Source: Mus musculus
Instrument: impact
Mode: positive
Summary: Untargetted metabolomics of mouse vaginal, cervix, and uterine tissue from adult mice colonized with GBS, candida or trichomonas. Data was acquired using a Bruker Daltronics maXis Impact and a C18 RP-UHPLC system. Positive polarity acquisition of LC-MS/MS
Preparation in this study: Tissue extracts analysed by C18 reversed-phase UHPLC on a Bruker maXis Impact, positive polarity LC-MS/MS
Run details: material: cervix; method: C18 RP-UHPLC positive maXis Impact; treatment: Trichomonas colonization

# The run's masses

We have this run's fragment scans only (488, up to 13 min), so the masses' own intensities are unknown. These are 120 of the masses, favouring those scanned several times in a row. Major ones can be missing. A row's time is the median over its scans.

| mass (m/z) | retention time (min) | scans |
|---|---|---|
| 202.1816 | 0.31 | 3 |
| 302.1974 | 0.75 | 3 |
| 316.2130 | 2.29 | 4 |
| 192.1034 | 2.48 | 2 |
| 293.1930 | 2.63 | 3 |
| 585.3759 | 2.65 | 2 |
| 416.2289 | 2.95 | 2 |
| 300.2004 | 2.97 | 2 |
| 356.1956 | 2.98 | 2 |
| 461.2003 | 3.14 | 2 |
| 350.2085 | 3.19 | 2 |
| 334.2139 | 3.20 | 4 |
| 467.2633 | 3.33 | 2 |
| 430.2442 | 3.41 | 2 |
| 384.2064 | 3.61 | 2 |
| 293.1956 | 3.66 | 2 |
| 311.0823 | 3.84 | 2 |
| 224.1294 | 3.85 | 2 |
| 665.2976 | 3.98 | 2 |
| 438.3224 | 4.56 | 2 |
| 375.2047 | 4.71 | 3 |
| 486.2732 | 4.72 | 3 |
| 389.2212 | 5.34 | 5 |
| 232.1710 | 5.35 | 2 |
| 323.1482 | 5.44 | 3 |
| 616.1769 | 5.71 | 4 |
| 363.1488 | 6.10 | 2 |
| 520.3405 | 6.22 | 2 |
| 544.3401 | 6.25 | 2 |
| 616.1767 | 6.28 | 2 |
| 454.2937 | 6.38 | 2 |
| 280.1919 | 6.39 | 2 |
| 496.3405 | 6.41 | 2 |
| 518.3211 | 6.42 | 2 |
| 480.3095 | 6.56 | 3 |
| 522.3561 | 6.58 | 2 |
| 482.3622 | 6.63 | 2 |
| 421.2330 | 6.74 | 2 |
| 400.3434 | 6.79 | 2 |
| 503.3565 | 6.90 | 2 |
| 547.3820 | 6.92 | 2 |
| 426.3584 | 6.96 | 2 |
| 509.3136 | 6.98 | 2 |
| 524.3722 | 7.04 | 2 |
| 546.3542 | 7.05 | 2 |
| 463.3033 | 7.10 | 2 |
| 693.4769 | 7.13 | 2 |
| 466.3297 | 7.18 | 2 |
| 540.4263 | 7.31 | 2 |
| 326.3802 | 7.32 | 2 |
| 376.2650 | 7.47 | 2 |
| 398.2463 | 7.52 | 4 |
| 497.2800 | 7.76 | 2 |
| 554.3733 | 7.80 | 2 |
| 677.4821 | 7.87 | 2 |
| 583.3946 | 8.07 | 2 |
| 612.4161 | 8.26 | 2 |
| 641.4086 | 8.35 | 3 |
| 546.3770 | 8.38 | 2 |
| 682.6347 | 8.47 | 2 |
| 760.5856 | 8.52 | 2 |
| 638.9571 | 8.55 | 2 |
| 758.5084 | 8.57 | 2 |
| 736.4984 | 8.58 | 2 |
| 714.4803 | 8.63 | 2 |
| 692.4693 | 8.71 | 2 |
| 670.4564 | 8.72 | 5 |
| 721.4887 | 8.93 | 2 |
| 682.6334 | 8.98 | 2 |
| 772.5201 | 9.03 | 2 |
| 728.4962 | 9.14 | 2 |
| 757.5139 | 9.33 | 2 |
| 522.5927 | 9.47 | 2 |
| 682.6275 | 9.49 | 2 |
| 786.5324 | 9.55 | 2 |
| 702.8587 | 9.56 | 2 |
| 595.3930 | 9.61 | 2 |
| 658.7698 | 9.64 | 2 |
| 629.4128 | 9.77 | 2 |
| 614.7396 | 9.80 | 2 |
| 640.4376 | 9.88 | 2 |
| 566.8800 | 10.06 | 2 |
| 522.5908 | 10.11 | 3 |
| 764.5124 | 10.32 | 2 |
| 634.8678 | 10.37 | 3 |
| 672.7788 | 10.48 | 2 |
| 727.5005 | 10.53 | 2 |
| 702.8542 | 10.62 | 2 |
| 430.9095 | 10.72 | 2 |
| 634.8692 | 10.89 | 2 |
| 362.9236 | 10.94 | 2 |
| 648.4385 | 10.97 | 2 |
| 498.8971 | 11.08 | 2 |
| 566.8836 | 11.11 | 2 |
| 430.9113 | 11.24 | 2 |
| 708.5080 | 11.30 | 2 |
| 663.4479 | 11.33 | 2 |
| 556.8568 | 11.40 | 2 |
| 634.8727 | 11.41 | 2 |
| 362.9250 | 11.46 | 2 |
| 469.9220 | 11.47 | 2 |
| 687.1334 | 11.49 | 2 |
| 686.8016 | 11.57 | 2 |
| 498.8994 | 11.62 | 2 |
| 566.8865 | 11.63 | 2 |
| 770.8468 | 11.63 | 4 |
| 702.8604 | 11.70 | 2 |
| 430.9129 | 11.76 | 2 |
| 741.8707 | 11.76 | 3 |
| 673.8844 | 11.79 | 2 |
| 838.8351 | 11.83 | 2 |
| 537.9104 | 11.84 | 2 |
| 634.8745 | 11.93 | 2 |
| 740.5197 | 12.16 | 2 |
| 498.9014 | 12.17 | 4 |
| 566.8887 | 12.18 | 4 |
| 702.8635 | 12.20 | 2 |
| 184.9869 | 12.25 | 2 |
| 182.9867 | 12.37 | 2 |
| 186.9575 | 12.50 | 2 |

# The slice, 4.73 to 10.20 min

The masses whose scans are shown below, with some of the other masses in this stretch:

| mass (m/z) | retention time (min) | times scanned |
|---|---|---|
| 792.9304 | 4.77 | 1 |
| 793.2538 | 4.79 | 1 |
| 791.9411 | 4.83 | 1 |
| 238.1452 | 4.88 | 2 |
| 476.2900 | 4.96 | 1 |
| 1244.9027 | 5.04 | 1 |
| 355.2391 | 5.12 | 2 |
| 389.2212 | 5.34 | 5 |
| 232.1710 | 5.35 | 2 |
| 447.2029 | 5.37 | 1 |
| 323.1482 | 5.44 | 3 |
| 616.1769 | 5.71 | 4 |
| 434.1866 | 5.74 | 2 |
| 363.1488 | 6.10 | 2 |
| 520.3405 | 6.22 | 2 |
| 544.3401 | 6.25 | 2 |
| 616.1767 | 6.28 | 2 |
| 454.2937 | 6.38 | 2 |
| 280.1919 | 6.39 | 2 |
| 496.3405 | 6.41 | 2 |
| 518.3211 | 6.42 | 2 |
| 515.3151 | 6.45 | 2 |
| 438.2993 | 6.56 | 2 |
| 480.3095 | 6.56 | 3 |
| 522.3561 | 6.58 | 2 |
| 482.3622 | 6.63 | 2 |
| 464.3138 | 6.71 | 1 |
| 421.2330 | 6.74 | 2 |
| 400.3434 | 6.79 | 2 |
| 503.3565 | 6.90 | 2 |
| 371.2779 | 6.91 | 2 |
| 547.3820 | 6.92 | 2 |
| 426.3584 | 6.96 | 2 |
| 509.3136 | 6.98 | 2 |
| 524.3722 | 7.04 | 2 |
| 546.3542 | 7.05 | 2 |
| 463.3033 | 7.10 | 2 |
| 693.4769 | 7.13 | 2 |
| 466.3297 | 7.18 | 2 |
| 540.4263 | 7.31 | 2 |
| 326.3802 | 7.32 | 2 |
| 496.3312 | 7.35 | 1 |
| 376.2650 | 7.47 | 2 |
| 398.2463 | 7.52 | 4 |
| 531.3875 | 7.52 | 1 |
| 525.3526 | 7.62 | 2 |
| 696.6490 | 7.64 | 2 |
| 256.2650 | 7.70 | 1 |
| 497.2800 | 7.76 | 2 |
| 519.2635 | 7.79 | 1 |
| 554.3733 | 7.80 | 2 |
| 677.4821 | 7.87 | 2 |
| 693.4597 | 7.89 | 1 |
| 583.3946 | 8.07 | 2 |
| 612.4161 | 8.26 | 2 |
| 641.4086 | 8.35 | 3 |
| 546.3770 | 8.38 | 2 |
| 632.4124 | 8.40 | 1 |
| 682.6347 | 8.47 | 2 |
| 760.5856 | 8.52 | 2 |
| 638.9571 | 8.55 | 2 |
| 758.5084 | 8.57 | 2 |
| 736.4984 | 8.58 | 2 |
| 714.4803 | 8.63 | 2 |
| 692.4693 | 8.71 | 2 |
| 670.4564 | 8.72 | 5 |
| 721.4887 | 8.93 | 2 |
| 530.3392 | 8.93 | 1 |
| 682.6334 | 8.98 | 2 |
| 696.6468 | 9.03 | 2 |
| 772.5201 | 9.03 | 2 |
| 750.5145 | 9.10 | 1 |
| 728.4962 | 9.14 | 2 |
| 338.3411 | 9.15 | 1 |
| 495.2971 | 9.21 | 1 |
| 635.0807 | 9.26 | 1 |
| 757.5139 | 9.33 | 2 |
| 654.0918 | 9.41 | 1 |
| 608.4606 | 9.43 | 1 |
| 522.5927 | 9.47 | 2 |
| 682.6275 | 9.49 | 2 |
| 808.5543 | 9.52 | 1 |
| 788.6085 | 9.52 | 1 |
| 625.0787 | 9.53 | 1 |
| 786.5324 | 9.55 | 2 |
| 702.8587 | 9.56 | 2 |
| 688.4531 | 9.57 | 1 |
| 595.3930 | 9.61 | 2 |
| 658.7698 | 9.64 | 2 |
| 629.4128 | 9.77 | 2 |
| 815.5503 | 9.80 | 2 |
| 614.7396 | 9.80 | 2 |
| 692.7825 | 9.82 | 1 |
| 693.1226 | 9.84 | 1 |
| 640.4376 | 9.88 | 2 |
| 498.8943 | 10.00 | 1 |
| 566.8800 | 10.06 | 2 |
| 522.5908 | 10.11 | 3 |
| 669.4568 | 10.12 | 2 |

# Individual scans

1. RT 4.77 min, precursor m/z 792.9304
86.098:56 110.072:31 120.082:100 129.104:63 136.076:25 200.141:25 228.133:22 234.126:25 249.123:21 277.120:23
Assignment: By mass alone: 120.082 C8H10N+, 86.098 C5H12N+. Commonly read as 120.082 (phenylalanine immonium), 86.098 (leucine or isoleucine immonium), though other structures fit.

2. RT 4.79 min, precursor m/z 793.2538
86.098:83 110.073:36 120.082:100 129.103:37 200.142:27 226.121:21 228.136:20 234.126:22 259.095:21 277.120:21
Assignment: By mass alone: 120.082 C8H10N+, 86.098 C5H12N+. Commonly read as 120.082 (phenylalanine immonium), 86.098 (leucine or isoleucine immonium), though other structures fit.

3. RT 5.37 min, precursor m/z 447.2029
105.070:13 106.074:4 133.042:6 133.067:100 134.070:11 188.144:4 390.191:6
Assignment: Likely formula C24H30O8 ([M+H]+, ion C24H31O8+). Confidence 0.86. Class: Benzene and substituted derivatives.
Assigned peaks:
  105.070: C8H9+
  133.067: C9H9O+

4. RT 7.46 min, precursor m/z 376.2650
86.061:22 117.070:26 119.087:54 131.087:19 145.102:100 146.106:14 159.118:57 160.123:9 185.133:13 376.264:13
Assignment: Likely formula C26H33NO ([M+H]+, ion C26H34NO+). Confidence 0.88.
Assigned peaks:
  86.061: C4H8NO+
  117.070: C9H9+
  119.087: C9H11+
  131.087: C10H11+
  145.102: C11H13+
  159.118: C12H15+
  185.133: C14H17+

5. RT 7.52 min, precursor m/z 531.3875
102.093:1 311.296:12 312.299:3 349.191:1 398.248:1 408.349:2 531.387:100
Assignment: Likely formula C27H56O8 ([M+Na]+, ion C27H56NaO8+). This ion alone may not settle the call. Confidence 0.71.
Assigned peaks:
  311.296: C20H39O2+
  531.387: C27H56NaO8+ precursor

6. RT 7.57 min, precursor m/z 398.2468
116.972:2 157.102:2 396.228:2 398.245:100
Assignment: Elutes with scan 4, and together they fit one molecule, C26H33NO, as [M+H]+ there and [M+Na]+ here. The ion is then C26H33NNaO+.

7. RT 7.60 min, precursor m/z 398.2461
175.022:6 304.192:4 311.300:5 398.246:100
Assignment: Comes out with scan 4, and the two masses fit one molecule, C26H33NO, as [M+H]+ there and [M+Na]+ here. So this ion is probably C26H33NNaO+.

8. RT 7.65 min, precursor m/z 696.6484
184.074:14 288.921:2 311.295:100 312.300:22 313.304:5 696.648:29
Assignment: Ion formula probably C43H86NO5+. Confidence 0.61.
Structure candidates for C43H86NO5 [M]+, most likely first:
  2-hydroxyethyl-methyl-bis(2-octadecanoyloxyethyl)azanium, CCCCCCCCCCCCCCCCCC(=O)OCC[N+](C)(CCO)CCOC(=O)CCCCCCCCCCCCCCCCC 0.48
  other 0.52
Assigned peaks:
  311.295: C20H39O2+
  696.648: C43H86NO5+ precursor

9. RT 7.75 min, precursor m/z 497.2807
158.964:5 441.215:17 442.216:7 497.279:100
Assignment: Ion formula probably C24H41N4O5S+. This scan alone may not settle the call.

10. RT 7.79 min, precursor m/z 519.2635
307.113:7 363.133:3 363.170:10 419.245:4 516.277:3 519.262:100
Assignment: Tentatively Cc1c(C)c(S(=O)(=O)NC(N)=NCCCC(N)C(=O)OC(C)(C)C)c(C)c2c1OC(C)(C)CC2 (C24H40N4O5S, [M+Na]+). This ion alone may not settle the call. Confidence 0.51.

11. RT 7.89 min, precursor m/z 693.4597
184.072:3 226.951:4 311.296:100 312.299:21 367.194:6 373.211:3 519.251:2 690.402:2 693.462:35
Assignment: Ion formula probably C37H66NaO10+.
Assigned peaks:
  311.296: C20H39O2+
  693.462: C37H66NaO10+ precursor

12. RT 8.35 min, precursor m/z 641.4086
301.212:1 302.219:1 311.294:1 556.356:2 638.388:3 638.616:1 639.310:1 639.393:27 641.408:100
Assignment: Ion formula probably C36H58NaO8+. This scan alone may not settle the call.

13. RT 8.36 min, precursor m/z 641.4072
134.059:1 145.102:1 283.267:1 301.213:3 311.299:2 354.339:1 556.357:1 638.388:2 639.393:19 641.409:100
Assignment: Ion formula probably C36H58NaO8+. This scan alone may not settle the call.

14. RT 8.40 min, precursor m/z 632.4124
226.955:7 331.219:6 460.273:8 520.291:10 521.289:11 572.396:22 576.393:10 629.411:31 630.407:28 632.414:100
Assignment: Ion formula probably C34H59NNaO8+. This scan alone may not settle the call.

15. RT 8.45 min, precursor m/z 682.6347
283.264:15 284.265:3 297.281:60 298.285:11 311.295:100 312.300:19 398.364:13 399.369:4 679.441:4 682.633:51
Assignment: Ion formula probably C42H84NO5+. Confidence 0.64.
Assigned peaks:
  283.264: C18H35O2+
  297.281: C19H37O2+
  311.295: C20H39O2+
  398.364: C24H48NO3+
  682.633: C42H84NO5+ precursor

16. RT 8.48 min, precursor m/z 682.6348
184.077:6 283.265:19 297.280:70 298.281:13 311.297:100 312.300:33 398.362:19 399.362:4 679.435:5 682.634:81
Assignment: Ion formula probably C42H84NO5+. Confidence 0.64.
Assigned peaks:
  283.265: C18H35O2+
  297.280: C19H37O2+
  311.297: C20H39O2+
  682.634: C42H84NO5+ precursor

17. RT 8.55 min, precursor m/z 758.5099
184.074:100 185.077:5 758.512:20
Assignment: Tentatively the lipid PC 36:7 (C44H74NO8P, [M+H-H2O]+). This scan alone may not settle the call. Confidence 0.64.
Assigned peaks:
  184.074: C5H15NO4P+
  758.512: C44H73NO7P+ precursor

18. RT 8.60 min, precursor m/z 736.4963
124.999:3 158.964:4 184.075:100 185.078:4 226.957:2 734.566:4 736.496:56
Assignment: Ion formula probably C41H71NO8P+. Confidence 0.86. Class: Glycerophospholipids. This scan alone may not settle the call.
Assigned peaks:
  184.075: C5H15NO4P+
  736.496: C41H71NO8P+ precursor

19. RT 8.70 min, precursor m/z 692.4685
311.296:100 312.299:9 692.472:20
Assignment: Ion formula probably C39H67NO7P+. This scan alone may not settle the call. Confidence 0.79.
Assigned peaks:
  311.296: C20H39O2+
  692.472: C39H67NO7P+ precursor

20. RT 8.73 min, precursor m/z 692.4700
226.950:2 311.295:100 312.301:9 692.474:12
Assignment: Ion formula probably C39H67NO7P+. This scan alone may not settle the call. Confidence 0.80.
Assigned peaks:
  311.295: C20H39O2+
  692.474: C39H67NO7P+ precursor

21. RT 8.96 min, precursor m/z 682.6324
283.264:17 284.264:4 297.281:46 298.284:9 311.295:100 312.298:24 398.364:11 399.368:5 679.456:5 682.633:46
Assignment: Ion formula probably C42H84NO5+. Confidence 0.64.
Assigned peaks:
  283.264: C18H35O2+
  297.281: C19H37O2+
  311.295: C20H39O2+
  398.364: C24H48NO3+
  682.633: C42H84NO5+ precursor

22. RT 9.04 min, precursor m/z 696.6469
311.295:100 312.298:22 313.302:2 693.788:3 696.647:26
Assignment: Ion formula probably C43H86NO5+. Confidence 0.61.
Structure candidates for C43H86NO5 [M]+, most likely first:
  2-hydroxyethyl-methyl-bis(2-octadecanoyloxyethyl)azanium, CCCCCCCCCCCCCCCCCC(=O)OCC[N+](C)(CCO)CCOC(=O)CCCCCCCCCCCCCCCCC 0.48
  other 0.52
Assigned peaks:
  311.295: C20H39O2+
  696.647: C43H86NO5+ precursor

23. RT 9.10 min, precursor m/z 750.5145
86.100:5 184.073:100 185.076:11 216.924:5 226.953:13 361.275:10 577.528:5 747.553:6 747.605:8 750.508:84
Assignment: Tentatively the lipid PC 34:6 (C42H72NO8P, [M+H]+). This scan alone may not settle the call. Confidence 0.69.
Assigned peaks:
  184.073: C5H15NO4P+
  361.275: C23H37O3+
  750.508: C42H73NO8P+ precursor

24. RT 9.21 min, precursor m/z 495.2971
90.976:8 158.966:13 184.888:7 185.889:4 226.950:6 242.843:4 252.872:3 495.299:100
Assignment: Ion formula probably C29H45NaO3P+. This ion alone may not settle the call.

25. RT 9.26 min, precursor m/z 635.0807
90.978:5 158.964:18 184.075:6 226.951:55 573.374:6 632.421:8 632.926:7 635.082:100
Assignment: Reads as inorganic or metal-containing ion. Confidence 0.80.

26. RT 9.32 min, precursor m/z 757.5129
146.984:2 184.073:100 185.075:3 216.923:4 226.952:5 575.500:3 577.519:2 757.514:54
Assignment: Tentatively the lipid PS O-34:5 (C40H70NO9P, [M+NH4]+). This scan alone may not settle the call. Confidence 0.56.
Assigned peaks:
  184.073: C5H15NO4P+
  757.514: C40H74N2O9P+ precursor

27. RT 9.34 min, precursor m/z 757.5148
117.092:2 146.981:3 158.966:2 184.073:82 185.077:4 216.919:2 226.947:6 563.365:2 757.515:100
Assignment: Tentatively the lipid PS O-34:5 (C40H70NO9P, [M+NH4]+). This scan alone may not settle the call. Confidence 0.66.
Assigned peaks:
  184.073: C5H15NO4P+
  757.515: C40H74N2O9P+ precursor

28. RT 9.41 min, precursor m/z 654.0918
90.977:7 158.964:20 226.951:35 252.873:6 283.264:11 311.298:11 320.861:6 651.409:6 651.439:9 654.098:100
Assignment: Reads as inorganic or metal-containing ion. This scan alone may not settle the call. Confidence 0.72.

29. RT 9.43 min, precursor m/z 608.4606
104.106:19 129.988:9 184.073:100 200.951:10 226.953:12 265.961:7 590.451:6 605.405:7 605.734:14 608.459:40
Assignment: Probably LPC 24:0, C32H66NO7P, as [M+H]+. This scan alone may not settle the call. Confidence 0.82.
Assigned peaks:
  184.073: C5H15NO4P+

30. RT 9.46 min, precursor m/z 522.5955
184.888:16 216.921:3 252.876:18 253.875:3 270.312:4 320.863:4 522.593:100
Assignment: Reads as inorganic or metal-containing ion. Confidence 0.80.

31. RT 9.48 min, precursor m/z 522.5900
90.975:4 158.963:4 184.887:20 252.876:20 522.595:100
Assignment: Reads as inorganic or metal-containing ion. This scan alone may not settle the call. Confidence 0.78.

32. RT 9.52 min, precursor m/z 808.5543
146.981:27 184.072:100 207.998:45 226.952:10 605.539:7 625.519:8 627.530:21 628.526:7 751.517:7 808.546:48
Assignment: Ion formula probably C45H79NO9P+.

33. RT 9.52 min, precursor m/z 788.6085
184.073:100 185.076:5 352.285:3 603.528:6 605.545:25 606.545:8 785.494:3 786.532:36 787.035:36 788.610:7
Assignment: Ion formula probably C44H85NO8P+. The selected precursor is its M+2 isotope peak. Confidence 0.72.

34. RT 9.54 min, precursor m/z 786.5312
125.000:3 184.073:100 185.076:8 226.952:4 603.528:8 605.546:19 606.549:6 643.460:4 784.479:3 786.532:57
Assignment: Ion formula probably C42H77NO10P+. Confidence 0.79.

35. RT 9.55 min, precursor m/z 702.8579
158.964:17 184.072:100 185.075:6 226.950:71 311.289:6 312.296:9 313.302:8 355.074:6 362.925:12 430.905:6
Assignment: Reads as salt cluster ion (C7H14O21P2Na9+). This scan alone may not settle the call. Confidence 0.80.

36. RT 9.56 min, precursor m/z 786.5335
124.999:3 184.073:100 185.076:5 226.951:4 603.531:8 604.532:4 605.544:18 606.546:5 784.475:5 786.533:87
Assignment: Ion formula probably C42H77NO10P+. Confidence 0.79. Class: Glycerophospholipids.

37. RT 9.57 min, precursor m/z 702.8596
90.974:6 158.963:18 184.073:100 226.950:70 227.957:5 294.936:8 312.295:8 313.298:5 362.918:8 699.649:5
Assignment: Reads as salt cluster ion. This scan alone may not settle the call. Confidence 0.80.

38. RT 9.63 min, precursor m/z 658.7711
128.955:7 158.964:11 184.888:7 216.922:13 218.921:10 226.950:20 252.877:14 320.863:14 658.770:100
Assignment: Reads as inorganic or metal-containing ion. Confidence 0.80.

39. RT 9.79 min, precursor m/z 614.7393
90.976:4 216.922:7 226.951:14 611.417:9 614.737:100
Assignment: Reads as inorganic or metal-containing ion. This scan alone may not settle the call. Confidence 0.78.

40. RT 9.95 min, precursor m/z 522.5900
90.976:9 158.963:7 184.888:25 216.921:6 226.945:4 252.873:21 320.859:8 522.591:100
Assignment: Reads as inorganic or metal-containing ion. Confidence 0.80.

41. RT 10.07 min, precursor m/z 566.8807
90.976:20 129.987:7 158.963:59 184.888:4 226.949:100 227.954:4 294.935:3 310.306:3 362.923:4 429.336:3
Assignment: Reads as inorganic or metal-containing ion. Confidence 0.80.

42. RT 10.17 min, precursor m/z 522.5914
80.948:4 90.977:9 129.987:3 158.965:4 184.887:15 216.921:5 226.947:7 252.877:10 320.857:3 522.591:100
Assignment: Reads as inorganic or metal-containing ion. Confidence 0.80.

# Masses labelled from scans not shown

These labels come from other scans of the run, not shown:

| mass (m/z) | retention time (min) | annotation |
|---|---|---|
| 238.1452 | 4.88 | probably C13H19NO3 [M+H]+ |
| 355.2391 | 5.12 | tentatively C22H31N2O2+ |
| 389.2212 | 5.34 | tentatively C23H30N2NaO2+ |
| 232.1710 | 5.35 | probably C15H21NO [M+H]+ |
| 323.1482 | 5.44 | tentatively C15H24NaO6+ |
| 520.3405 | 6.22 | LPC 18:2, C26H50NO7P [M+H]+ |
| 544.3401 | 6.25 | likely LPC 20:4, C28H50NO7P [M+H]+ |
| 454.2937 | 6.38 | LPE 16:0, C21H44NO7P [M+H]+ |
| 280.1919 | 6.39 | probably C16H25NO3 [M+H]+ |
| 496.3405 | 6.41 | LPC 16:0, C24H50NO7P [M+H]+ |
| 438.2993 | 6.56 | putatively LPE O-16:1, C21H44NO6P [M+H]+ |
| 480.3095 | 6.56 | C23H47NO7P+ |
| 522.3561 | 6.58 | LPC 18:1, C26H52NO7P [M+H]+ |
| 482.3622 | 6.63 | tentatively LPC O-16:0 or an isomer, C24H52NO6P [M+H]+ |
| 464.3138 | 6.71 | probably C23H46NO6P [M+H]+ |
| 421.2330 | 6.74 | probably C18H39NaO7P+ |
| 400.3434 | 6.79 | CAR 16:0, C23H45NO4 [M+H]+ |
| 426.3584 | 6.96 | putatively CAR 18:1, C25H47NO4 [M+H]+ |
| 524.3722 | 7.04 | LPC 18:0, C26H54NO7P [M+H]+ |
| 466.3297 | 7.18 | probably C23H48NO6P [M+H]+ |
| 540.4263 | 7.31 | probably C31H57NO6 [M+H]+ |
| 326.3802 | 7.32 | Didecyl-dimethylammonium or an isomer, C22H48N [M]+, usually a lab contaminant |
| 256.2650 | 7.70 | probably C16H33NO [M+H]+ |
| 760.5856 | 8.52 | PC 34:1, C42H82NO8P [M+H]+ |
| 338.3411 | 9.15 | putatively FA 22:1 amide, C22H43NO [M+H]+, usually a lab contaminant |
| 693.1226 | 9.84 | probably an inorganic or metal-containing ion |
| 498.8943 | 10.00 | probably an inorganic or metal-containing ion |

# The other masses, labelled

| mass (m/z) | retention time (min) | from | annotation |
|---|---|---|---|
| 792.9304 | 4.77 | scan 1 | unassigned |
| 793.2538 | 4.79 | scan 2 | unassigned |
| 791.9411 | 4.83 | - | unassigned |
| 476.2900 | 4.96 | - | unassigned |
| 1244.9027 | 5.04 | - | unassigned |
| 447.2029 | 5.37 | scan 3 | probably C24H30O8 [M+H]+ |
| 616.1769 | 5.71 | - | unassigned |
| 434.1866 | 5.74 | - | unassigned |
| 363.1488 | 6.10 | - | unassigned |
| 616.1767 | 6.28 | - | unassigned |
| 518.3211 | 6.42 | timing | probably [M+Na]+ of the molecule that gives 496.3405 (LPC 16:0) |
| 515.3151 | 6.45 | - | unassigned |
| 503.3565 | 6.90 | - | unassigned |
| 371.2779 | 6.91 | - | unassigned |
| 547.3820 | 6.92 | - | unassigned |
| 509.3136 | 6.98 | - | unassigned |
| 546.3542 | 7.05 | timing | probably [M+Na]+ of the molecule that gives 524.3722 (LPC 18:0) |
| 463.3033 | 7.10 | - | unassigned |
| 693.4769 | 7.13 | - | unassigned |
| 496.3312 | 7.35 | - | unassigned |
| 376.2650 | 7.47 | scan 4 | probably C26H33NO [M+H]+ |
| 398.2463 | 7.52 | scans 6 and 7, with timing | probably [M+Na]+ of the molecule that gives 376.2650 (C26H33NO) |
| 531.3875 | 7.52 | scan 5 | probably C27H56O8 [M+Na]+ |
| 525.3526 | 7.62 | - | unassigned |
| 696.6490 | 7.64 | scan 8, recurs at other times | tentatively C43H86NO5+ (perhaps background, or a peak's tail) |
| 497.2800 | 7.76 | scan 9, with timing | probably [M+H]+ of the molecule that gives 519.2635 (C24H40N4O5S) |
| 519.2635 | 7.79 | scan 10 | tentatively Cc1c(C)c(S(=O)(=O)NC(N)=NCCCC(N)C(=O)OC(C)(C)C)c(C)c2c1OC(C)(C)CC2, C24H40N4O5S [M+Na]+ |
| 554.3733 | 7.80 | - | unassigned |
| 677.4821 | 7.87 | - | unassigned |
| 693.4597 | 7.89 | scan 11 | tentatively C37H66NaO10+ |
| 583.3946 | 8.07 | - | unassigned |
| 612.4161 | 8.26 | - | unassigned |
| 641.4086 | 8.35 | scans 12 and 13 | tentatively C36H58NaO8+ |
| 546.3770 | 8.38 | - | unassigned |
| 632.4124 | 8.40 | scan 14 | tentatively C34H59NNaO8+ |
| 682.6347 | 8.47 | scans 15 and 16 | tentatively C42H84NO5+ |
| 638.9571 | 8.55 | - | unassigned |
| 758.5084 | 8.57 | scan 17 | tentatively PC 36:7, C44H74NO8P [M+H-H2O]+, though it lies in a PEG-type series |
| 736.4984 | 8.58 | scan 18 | tentatively C41H71NO8P+, in a PEG-type series, so probably a contaminant |
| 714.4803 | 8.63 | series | probably a PEG-type polymer or detergent, in a series with steps of C2H4O |
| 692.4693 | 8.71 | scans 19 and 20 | tentatively C39H67NO7P+, in a PEG-type series, so probably a contaminant |
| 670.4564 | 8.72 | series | probably a PEG-type polymer or detergent, in a series with steps of C2H4O |
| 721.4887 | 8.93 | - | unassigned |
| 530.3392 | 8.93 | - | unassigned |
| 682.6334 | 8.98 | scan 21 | tentatively C42H84NO5+ |
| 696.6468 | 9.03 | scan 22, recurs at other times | tentatively C43H86NO5+ (perhaps background, or a peak's tail) |
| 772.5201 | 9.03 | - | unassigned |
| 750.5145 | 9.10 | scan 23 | tentatively PC 34:6, C42H72NO8P [M+H]+ |
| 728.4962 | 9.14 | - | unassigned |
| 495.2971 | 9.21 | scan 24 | tentatively C29H45NaO3P+ |
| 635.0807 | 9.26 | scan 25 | probably an inorganic or metal-containing ion |
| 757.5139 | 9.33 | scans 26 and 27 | tentatively PS O-34:5, C40H70NO9P [M+NH4]+ |
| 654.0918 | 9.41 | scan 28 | probably an inorganic or metal-containing ion |
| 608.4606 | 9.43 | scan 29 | likely LPC 24:0, C32H66NO7P [M+H]+ |
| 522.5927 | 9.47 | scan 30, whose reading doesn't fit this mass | unassigned |
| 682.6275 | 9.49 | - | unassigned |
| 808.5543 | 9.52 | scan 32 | tentatively C45H79NO9P+ |
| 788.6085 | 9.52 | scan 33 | perhaps an isotope peak of C44H85NO8P+ |
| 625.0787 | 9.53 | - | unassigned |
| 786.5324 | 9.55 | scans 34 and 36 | tentatively C42H77NO10P+ |
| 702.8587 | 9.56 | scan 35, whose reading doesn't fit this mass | unassigned |
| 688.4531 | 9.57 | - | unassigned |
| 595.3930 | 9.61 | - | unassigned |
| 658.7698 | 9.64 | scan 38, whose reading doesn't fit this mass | unassigned |
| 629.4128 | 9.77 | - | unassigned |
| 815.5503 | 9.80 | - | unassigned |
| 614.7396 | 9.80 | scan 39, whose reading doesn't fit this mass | unassigned |
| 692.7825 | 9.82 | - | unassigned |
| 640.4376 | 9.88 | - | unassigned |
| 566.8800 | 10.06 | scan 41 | probably an inorganic or metal-containing ion |
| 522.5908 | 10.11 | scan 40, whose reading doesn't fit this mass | unassigned |
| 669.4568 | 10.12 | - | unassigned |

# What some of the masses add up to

- At 6.41 min, 2 masses probably come from one molecule, LPC 16:0 (C24H50NO7P): 496.3405 [M+H]+ and 518.3211 [M+Na]+.
- At 7.04 min, 2 masses probably come from one molecule, LPC 18:0 (C26H54NO7P): 524.3722 [M+H]+ and 546.3542 [M+Na]+.
- At 7.47 min, 2 masses probably come from one molecule, C26H33NO: 376.2650 [M+H]+ and 398.2463 [M+Na]+.
- At 7.79 min, 2 masses probably come from one molecule, tentatively Cc1c(C)c(S(=O)(=O)NC(N)=NCCCC(N)C(=O)OC(C)(C)C)c(C)c2c1OC(C)(C)CC2 (C24H40N4O5S): 519.2635 [M+Na]+ and 497.2800 [M+H]+.